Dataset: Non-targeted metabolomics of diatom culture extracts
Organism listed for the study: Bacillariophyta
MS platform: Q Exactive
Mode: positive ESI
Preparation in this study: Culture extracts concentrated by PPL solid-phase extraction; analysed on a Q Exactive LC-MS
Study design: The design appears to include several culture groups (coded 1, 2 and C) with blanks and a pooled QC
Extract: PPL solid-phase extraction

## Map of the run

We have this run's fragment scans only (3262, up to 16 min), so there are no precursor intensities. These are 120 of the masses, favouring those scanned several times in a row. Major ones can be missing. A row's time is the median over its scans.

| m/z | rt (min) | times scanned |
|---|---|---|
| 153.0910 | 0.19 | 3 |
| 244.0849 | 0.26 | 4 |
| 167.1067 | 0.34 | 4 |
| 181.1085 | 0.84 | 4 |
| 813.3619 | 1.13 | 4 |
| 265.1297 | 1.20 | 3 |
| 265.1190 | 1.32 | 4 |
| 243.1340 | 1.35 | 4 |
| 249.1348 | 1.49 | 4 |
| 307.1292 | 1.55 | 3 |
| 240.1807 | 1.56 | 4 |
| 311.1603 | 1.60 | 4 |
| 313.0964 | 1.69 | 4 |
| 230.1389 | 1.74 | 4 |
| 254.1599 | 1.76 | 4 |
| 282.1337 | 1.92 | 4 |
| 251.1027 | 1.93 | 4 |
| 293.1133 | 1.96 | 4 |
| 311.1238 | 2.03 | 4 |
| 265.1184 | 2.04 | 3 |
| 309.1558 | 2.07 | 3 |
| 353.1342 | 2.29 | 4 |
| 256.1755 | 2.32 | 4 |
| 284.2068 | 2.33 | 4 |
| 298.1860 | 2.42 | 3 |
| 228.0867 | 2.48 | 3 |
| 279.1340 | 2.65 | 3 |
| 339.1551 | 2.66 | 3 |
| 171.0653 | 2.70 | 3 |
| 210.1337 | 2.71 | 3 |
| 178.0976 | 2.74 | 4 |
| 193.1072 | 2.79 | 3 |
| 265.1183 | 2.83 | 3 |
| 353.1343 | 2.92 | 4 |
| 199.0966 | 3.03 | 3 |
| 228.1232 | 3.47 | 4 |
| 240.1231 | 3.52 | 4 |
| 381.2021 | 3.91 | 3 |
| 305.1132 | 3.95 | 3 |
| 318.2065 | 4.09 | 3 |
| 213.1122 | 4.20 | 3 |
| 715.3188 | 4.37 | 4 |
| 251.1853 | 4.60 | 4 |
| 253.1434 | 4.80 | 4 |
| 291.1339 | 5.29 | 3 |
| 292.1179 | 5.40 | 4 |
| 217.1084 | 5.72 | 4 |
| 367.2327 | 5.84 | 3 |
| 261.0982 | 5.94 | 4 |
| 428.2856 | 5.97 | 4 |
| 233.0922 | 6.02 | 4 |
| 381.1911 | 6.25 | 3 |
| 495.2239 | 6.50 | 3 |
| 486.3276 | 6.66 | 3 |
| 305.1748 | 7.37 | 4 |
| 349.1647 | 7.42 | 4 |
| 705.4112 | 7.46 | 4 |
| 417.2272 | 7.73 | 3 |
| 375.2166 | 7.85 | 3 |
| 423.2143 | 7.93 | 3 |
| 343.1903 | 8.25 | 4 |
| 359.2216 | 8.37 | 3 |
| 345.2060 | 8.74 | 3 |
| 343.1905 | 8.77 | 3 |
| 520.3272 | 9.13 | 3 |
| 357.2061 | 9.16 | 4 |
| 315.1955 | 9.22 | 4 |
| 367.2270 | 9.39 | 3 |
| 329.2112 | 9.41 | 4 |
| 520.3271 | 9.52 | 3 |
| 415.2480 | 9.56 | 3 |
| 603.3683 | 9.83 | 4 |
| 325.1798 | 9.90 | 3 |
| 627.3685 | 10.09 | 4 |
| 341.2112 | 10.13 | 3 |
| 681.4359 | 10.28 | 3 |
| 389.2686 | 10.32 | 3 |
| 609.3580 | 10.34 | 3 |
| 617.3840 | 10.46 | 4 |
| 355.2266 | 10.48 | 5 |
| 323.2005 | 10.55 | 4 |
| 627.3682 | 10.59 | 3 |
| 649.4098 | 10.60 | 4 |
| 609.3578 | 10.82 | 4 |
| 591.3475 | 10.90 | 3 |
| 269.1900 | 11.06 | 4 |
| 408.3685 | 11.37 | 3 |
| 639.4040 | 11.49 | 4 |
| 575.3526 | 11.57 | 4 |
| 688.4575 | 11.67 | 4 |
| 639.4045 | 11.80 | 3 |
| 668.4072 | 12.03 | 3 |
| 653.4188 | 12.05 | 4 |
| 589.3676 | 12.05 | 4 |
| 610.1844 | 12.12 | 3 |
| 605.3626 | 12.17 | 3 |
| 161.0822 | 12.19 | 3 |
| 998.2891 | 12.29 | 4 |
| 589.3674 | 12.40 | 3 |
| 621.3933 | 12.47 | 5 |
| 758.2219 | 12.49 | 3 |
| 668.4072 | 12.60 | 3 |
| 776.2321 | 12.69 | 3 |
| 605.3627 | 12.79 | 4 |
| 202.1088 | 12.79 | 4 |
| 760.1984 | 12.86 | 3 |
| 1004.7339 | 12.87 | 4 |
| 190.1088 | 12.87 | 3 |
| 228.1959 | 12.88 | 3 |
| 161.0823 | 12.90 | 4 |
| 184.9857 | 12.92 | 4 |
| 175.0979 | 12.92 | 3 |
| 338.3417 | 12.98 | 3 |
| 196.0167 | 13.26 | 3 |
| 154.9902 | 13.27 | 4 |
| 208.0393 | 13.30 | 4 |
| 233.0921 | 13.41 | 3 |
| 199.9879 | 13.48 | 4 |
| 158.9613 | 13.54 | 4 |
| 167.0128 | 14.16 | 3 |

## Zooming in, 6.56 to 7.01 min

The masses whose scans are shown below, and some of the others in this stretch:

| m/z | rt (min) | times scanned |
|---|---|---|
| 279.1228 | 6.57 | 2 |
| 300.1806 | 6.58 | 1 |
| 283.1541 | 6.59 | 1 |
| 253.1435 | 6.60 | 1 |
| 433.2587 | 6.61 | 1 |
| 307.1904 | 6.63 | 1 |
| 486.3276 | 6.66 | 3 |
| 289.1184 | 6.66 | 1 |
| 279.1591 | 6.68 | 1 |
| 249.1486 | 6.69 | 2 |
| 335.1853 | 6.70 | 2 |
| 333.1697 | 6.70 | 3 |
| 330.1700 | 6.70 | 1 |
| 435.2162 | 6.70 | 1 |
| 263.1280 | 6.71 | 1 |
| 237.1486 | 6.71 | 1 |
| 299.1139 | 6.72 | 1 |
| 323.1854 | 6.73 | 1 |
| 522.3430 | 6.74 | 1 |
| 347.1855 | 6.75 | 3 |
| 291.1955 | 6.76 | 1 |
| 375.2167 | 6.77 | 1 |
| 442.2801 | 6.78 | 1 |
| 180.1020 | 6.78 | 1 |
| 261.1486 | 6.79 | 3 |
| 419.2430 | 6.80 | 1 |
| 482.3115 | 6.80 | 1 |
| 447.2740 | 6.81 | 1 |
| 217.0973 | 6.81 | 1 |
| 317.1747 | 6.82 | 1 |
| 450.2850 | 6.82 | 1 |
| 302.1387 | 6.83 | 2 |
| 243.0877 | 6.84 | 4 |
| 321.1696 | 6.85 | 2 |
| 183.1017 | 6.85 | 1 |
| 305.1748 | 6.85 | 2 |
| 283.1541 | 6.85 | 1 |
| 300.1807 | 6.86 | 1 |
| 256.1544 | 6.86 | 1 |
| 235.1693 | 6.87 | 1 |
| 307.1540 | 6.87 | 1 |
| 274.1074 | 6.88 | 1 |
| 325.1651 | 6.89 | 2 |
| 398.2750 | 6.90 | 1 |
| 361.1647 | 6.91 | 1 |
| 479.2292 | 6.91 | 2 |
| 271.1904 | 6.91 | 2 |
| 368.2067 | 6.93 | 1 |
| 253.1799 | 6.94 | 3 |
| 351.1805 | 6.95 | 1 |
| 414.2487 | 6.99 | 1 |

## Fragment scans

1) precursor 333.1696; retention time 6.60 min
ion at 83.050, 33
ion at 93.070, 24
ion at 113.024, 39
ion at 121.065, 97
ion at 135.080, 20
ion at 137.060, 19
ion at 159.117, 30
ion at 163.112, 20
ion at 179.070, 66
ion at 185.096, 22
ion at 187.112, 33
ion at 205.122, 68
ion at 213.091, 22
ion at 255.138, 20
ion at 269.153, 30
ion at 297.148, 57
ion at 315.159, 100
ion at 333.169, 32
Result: Assigned ions: 315.159 C19H23O4+, 121.065 C8H9O+. Composition C19H25O5+; not identified further. Confidence 1.00.

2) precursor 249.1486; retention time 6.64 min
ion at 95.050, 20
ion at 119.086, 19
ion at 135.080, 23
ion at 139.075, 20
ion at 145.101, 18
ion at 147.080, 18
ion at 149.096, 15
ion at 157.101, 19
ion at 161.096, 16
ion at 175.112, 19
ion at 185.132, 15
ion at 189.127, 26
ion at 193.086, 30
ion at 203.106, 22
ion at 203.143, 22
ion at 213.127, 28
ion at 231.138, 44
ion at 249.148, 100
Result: Composition C15H21O3+; not identified further. Confidence 1.00.

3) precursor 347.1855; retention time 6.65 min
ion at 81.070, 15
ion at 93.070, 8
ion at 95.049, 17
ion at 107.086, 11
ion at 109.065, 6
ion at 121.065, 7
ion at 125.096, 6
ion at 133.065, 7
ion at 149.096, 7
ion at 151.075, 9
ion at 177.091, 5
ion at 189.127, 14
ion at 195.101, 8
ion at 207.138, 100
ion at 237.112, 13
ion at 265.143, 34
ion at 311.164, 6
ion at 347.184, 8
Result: Composition C20H27O5+; not identified further. Confidence 1.00.

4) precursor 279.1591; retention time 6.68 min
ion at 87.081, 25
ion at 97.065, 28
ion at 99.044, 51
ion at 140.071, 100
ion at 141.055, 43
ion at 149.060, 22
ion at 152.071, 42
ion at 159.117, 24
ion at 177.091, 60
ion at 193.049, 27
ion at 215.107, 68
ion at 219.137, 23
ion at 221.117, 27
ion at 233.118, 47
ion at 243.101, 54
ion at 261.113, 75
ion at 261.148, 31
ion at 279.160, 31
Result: Neutral losses: H2O to 261.148, C2H6O to 233.118, C2H4O2 to 219.137. Assigned ions: 233.118 C14H17O3+, 215.107 C14H15O2+, 177.091 C11H13O2+, 99.044 C5H7O2+. Likely formula C16H22O4 ([M+H]+, ion C16H23O4+). Confidence 0.86.

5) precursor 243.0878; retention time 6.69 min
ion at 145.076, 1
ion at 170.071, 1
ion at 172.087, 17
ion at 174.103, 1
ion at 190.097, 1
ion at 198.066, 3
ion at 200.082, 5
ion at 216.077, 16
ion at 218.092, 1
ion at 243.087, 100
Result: The precursor loses CHN (hydrogen cyanide) to 216.077. C12H10N4O2, seen as [M+H]+. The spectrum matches lumichrome, c1(O)nc(O)c2nc3cc(C)c(C)cc3nc2n1 (MSI level 2). Class: Organoheterocyclic compounds / Pteridines and derivatives.

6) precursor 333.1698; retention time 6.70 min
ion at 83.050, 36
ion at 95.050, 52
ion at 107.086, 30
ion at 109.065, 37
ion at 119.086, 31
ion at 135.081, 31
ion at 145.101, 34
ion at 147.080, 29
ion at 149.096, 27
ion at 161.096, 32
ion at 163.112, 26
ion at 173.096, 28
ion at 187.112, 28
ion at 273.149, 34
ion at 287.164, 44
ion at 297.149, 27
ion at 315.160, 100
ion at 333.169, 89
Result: Peaks explained: 315.160 C19H23O4+, 287.164 C18H23O3+, 95.050 C6H7O+. Composition C19H25O5+; not identified further. Confidence 1.00.

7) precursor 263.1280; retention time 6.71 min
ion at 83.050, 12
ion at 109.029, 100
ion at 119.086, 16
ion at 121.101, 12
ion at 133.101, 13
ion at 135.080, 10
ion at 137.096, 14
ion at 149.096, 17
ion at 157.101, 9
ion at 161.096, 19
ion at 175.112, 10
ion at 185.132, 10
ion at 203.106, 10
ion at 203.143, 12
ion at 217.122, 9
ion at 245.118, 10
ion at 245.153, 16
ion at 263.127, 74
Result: Composition C15H19O4+; not identified further. Confidence 1.00.

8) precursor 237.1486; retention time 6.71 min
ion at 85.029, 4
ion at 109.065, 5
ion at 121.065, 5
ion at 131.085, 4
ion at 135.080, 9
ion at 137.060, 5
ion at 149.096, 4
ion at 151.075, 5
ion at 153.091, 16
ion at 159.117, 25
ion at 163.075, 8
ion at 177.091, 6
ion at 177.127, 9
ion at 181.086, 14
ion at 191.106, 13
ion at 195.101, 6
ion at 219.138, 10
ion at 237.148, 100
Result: Composition C14H21O3+; not identified further. Confidence 1.00.

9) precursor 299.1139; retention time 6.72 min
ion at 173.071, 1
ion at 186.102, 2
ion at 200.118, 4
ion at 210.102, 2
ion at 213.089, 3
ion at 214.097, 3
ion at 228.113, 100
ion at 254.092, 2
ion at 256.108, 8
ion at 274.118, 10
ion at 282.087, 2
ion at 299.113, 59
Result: Likely formula C15H14N4O3 ([M+H]+, ion C15H15N4O3+). Confidence 0.80.

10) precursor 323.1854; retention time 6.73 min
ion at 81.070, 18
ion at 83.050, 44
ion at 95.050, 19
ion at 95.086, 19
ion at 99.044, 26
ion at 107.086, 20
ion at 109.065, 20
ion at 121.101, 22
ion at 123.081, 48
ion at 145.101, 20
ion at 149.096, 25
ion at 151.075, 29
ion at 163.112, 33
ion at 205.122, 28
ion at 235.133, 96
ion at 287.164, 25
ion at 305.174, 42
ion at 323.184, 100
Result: Composition C18H27O5+; not identified further. Confidence 1.00.

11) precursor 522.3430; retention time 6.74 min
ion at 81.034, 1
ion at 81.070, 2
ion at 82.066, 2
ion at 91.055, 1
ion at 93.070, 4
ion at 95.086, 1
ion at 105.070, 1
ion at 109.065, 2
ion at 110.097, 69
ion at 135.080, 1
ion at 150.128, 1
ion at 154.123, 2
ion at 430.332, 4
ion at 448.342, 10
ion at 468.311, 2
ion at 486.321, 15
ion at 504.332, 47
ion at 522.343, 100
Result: Composition C29H48NO7+; not identified further. Confidence 1.00.

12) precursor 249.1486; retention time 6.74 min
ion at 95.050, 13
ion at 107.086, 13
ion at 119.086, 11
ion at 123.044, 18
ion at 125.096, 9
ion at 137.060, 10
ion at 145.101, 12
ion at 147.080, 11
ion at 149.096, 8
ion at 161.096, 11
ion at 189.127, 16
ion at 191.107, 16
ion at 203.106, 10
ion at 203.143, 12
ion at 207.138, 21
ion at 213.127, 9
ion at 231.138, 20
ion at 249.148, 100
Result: Composition C15H21O3+; not identified further. Confidence 1.00.

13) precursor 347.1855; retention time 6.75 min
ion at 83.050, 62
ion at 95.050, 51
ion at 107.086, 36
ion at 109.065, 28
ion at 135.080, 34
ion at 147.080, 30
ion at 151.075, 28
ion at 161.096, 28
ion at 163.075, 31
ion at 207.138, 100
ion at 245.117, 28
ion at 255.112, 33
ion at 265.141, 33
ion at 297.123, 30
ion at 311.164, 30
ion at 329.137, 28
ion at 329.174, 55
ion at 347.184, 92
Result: Composition C20H27O5+; not identified further. Confidence 1.00.

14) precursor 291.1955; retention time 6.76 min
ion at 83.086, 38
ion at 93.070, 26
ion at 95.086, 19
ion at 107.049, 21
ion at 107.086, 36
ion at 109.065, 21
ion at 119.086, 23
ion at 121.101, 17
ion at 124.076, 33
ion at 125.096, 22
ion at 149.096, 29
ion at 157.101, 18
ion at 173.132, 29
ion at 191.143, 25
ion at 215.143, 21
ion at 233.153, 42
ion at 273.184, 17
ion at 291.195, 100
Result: Composition C18H27O3+; not identified further. Confidence 0.99.

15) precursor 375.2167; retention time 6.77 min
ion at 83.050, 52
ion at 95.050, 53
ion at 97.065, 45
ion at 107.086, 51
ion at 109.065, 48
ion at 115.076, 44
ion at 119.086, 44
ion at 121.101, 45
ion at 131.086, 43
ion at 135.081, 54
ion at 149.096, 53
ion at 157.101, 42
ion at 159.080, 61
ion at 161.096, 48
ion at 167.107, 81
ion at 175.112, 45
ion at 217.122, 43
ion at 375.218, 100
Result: Composition C22H31O5+; not identified further. Confidence 1.00.

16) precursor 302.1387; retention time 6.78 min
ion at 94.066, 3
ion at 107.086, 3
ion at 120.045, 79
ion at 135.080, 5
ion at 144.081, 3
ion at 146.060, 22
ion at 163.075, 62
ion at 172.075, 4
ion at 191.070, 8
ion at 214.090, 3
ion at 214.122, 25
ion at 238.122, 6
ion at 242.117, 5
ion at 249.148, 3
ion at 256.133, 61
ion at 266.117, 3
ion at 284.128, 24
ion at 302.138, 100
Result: Likely formula C17H19NO4 ([M+H]+, ion C17H20NO4+). Confidence 0.86.

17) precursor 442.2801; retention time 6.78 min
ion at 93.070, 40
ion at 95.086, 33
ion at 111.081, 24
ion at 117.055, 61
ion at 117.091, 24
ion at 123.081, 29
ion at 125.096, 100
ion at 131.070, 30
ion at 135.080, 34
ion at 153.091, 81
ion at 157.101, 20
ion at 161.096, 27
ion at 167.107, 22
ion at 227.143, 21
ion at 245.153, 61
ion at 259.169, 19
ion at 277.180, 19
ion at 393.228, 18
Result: Likely formula C23H36O7 ([M+NH4]+, ion C23H40NO7+). Confidence 0.94.

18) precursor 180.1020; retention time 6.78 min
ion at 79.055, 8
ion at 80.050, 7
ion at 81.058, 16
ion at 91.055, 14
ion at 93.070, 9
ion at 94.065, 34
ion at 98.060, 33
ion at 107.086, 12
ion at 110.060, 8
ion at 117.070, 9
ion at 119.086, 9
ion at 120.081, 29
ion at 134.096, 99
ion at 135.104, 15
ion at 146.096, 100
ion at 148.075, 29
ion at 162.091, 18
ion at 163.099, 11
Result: Neutral losses: H2O to 162.091, CH4O to 148.075, CH2O2 to 134.096, C2H4O2 to 120.081. Assigned product ions: 134.096 C9H12N+, 98.060 C5H8NO+, 94.065 C6H8N+. Likely formula C10H13NO2 ([M+H]+, ion C10H14NO2+). Confidence 0.97.

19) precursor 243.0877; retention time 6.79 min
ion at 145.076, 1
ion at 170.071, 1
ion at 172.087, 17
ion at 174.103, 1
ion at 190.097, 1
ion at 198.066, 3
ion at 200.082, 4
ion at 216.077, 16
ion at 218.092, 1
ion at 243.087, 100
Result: [M+H]+ of lumichrome (C12H10N4O2); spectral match. Cc1cc2nc3nc(O)nc(O)c3nc2cc1C. (Pteridines and derivatives)

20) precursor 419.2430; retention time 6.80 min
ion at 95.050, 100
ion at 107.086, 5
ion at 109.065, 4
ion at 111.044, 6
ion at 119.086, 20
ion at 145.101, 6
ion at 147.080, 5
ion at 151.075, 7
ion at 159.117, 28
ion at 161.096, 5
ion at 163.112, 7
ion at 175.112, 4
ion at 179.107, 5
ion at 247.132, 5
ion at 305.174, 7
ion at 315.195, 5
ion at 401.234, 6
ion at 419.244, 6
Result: Fragment formulas: 159.117 C12H15+, 151.075 C9H11O2+, 119.086 C9H11+, 95.050 C6H7O+. Composition C24H35O6+; not identified further. Confidence 1.00. Class: Prenol lipids.

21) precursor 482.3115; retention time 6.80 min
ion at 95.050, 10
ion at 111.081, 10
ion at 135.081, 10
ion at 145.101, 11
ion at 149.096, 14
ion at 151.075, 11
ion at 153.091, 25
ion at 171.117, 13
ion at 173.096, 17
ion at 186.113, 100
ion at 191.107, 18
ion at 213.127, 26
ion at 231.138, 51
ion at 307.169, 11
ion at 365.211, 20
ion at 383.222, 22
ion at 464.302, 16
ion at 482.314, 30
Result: Composition C26H44NO7+; not identified further. Confidence 0.95.

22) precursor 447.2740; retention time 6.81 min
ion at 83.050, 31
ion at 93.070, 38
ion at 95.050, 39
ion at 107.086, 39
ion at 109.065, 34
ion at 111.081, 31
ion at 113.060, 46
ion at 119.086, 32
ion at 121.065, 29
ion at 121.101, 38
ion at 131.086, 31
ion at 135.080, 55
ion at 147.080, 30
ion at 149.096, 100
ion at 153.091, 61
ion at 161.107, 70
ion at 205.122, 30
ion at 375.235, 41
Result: Composition C26H39O6+; not identified further. Confidence 1.00.

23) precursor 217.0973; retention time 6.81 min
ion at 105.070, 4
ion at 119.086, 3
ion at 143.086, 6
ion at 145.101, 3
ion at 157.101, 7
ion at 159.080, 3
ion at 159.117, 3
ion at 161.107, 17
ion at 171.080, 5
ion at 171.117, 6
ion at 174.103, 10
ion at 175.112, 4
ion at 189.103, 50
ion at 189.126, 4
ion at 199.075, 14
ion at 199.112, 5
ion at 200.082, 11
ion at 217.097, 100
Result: Neutral losses: CO to 189.103. Assigned product ions: 189.103 C11H13N2O+, 161.107 C10H13N2+. Best ion formula, uncertain: C12H13N2O2+. Confidence 0.86.

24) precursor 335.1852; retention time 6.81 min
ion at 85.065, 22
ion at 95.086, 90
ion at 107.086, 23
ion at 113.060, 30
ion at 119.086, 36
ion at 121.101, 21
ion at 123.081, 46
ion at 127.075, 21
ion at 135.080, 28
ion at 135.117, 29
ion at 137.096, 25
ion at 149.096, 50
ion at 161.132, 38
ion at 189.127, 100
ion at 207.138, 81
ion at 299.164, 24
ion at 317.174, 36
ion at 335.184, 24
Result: Peaks explained: 189.127 C13H17O+, 95.086 C7H11+. Composition C19H27O5+; not identified further. Confidence 0.92.

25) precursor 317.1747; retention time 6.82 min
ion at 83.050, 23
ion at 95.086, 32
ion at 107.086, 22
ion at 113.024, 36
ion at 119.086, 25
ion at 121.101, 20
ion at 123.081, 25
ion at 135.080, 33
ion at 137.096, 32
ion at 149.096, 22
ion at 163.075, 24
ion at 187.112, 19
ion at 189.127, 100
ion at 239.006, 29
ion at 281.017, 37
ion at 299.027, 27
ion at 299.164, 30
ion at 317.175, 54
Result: Assigned product ions: 189.127 C13H17O+, 113.024 C5H5O3+. Composition C19H25O4+; not identified further. Confidence 1.00.

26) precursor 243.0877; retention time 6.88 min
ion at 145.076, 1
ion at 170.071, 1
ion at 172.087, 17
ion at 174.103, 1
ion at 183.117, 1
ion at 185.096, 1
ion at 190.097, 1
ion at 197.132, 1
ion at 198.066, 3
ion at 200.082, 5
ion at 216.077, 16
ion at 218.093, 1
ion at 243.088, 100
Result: lumichrome, C12H10N4O2, [M+H]+, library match (level 2). SMILES Cc1cc2nc3nc(O)nc(O)c3nc2cc1C. (Pteridines and derivatives)

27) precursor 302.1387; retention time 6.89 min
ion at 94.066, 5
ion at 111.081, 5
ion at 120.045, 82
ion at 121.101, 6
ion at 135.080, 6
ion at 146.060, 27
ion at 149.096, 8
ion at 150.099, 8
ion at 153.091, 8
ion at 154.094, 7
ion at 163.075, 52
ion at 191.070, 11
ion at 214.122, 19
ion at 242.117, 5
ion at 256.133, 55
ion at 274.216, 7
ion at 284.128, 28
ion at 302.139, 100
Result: Likely formula C17H19NO4 ([M+H]+, ion C17H20NO4+). Confidence 0.86.

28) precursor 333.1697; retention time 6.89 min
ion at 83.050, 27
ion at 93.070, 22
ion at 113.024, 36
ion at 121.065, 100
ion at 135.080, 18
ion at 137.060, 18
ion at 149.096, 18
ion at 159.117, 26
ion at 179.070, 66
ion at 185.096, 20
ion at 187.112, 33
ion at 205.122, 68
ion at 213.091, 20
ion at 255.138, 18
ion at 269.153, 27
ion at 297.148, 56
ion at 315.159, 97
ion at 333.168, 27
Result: Composition C19H25O5+; not identified further. Confidence 1.00.

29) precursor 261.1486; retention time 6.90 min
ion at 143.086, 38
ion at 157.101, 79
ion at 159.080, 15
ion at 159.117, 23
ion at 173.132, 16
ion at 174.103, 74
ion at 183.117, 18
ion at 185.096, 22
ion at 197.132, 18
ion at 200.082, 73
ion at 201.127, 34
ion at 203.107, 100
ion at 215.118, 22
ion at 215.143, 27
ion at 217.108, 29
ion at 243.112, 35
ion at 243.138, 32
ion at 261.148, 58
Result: Assigned product ions: 243.138 C16H19O2+, 215.143 C15H19O+, 203.107 C13H15O2+, 201.127 C14H17O+, 157.101 C12H13+, 143.086 C11H11+. Composition C16H21O3+; not identified further. Confidence 1.00.

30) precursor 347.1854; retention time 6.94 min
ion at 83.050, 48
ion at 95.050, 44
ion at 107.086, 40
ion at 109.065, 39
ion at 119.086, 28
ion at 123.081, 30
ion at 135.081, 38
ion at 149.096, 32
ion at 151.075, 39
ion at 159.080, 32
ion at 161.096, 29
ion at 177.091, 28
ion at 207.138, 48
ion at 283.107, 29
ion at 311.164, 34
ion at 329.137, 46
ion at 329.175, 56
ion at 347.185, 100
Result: Fragment formulas: 329.175 C20H25O4+, 207.138 C13H19O2+, 151.075 C9H11O2+, 107.086 C8H11+, 95.050 C6H7O+, 83.050 C5H7O+. Composition C20H27O5+; not identified further. Confidence 1.00.

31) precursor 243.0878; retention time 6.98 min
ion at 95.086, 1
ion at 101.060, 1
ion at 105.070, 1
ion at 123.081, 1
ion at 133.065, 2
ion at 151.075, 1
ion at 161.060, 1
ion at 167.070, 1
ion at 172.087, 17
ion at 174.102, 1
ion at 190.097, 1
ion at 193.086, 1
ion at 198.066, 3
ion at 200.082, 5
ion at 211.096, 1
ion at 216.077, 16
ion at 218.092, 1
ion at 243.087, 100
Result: Fragments: 216.077 C11H10N3O2+, 200.082 C11H10N3O+, 198.066 C11H8N3O+, 172.087 C10H10N3+. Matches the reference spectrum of lumichrome. Formula C12H10N4O2, ion [M+H]+, structure Cc1cc2nc3nc(O)nc(O)c3nc2cc1C. (Organoheterocyclic compounds / Pteridines and derivatives)

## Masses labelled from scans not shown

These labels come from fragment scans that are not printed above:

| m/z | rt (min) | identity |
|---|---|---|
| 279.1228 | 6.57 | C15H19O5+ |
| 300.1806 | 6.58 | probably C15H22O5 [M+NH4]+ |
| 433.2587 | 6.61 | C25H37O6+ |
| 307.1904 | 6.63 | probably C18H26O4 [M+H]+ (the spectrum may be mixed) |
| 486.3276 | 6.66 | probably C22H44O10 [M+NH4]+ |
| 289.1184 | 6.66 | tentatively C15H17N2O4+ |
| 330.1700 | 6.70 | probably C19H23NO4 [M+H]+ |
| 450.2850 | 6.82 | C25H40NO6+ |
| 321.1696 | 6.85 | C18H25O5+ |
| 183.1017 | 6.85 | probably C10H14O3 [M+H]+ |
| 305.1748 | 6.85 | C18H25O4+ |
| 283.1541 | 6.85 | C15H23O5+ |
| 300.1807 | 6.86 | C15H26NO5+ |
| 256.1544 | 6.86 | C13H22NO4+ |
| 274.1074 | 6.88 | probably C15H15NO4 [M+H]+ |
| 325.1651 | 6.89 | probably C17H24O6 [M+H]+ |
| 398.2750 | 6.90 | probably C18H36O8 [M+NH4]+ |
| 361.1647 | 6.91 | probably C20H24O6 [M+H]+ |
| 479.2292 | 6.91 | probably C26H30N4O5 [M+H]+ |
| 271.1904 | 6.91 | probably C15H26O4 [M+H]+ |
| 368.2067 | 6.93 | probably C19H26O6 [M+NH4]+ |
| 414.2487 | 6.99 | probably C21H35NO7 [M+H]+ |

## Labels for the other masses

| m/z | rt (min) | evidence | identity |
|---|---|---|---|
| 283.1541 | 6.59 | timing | probably [M+H]+ of the molecule that gives 300.1806 (C15H22O5) |
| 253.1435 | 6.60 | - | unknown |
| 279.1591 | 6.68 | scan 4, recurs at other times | probably C16H22O4 [M+H]+ (perhaps background, or a peak's tail) |
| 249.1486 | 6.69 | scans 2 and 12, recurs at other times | C15H21O3+ (perhaps background, or a peak's tail) |
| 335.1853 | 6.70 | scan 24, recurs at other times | C19H27O5+ (perhaps background, or a peak's tail) |
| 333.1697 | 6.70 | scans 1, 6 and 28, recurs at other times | C19H25O5+ (perhaps background, or a peak's tail) |
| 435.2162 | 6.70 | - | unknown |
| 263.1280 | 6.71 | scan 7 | C15H19O4+ |
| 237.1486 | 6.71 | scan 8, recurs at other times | C14H21O3+ (perhaps background, or a peak's tail) |
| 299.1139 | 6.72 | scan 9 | probably C15H14N4O3 [M+H]+ |
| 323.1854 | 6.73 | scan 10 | C18H27O5+ |
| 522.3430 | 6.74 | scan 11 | C29H48NO7+ |
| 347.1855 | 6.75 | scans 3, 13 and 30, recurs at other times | C20H27O5+ (perhaps background, or a peak's tail) |
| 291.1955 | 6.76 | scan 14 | C18H27O3+ |
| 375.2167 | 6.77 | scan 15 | C22H31O5+ |
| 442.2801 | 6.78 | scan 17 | probably C23H36O7 [M+NH4]+ |
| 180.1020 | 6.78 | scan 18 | probably C10H13NO2 [M+H]+ |
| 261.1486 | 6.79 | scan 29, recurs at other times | C16H21O3+ (perhaps background, or a peak's tail) |
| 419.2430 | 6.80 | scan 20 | C24H35O6+ |
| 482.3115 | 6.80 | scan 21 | C26H44NO7+ |
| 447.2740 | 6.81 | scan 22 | C26H39O6+ |
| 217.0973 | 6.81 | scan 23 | tentatively C12H13N2O2+ |
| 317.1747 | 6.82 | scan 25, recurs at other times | C19H25O4+ (perhaps background, or a peak's tail) |
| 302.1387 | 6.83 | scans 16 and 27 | probably C17H19NO4 [M+H]+ |
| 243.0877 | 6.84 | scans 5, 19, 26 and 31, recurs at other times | putatively lumichrome, C12H10N4O2 [M+H]+ (perhaps background, or a peak's tail) |
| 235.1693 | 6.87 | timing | probably [M+H-2H2O]+ of the molecule that gives 271.1904 (C15H26O4) |
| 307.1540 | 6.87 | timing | probably [M+H-H2O]+ of the molecule that gives 325.1651 (C17H24O6) |
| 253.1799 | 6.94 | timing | probably [M+H-H2O]+ of the molecule that gives 271.1904 (C15H26O4) |
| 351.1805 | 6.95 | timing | probably [M+H]+ of the molecule that gives 368.2067 (C19H26O6) |

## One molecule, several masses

- At 6.58 min, 2 masses probably come from one molecule, C15H22O5: 300.1806 [M+NH4]+ and 283.1541 [M+H]+.
- At 6.89 min, 2 masses probably come from one molecule, C17H24O6: 325.1651 [M+H]+ and 307.1540 [M+H-H2O]+.
- At 6.91 min, 3 masses probably come from one molecule, C15H26O4: 271.1904 [M+H]+, 253.1799 [M+H-H2O]+ and 235.1693 [M+H-2H2O]+.
- At 6.93 min, 2 masses probably come from one molecule, C19H26O6: 368.2067 [M+NH4]+ and 351.1805 [M+H]+.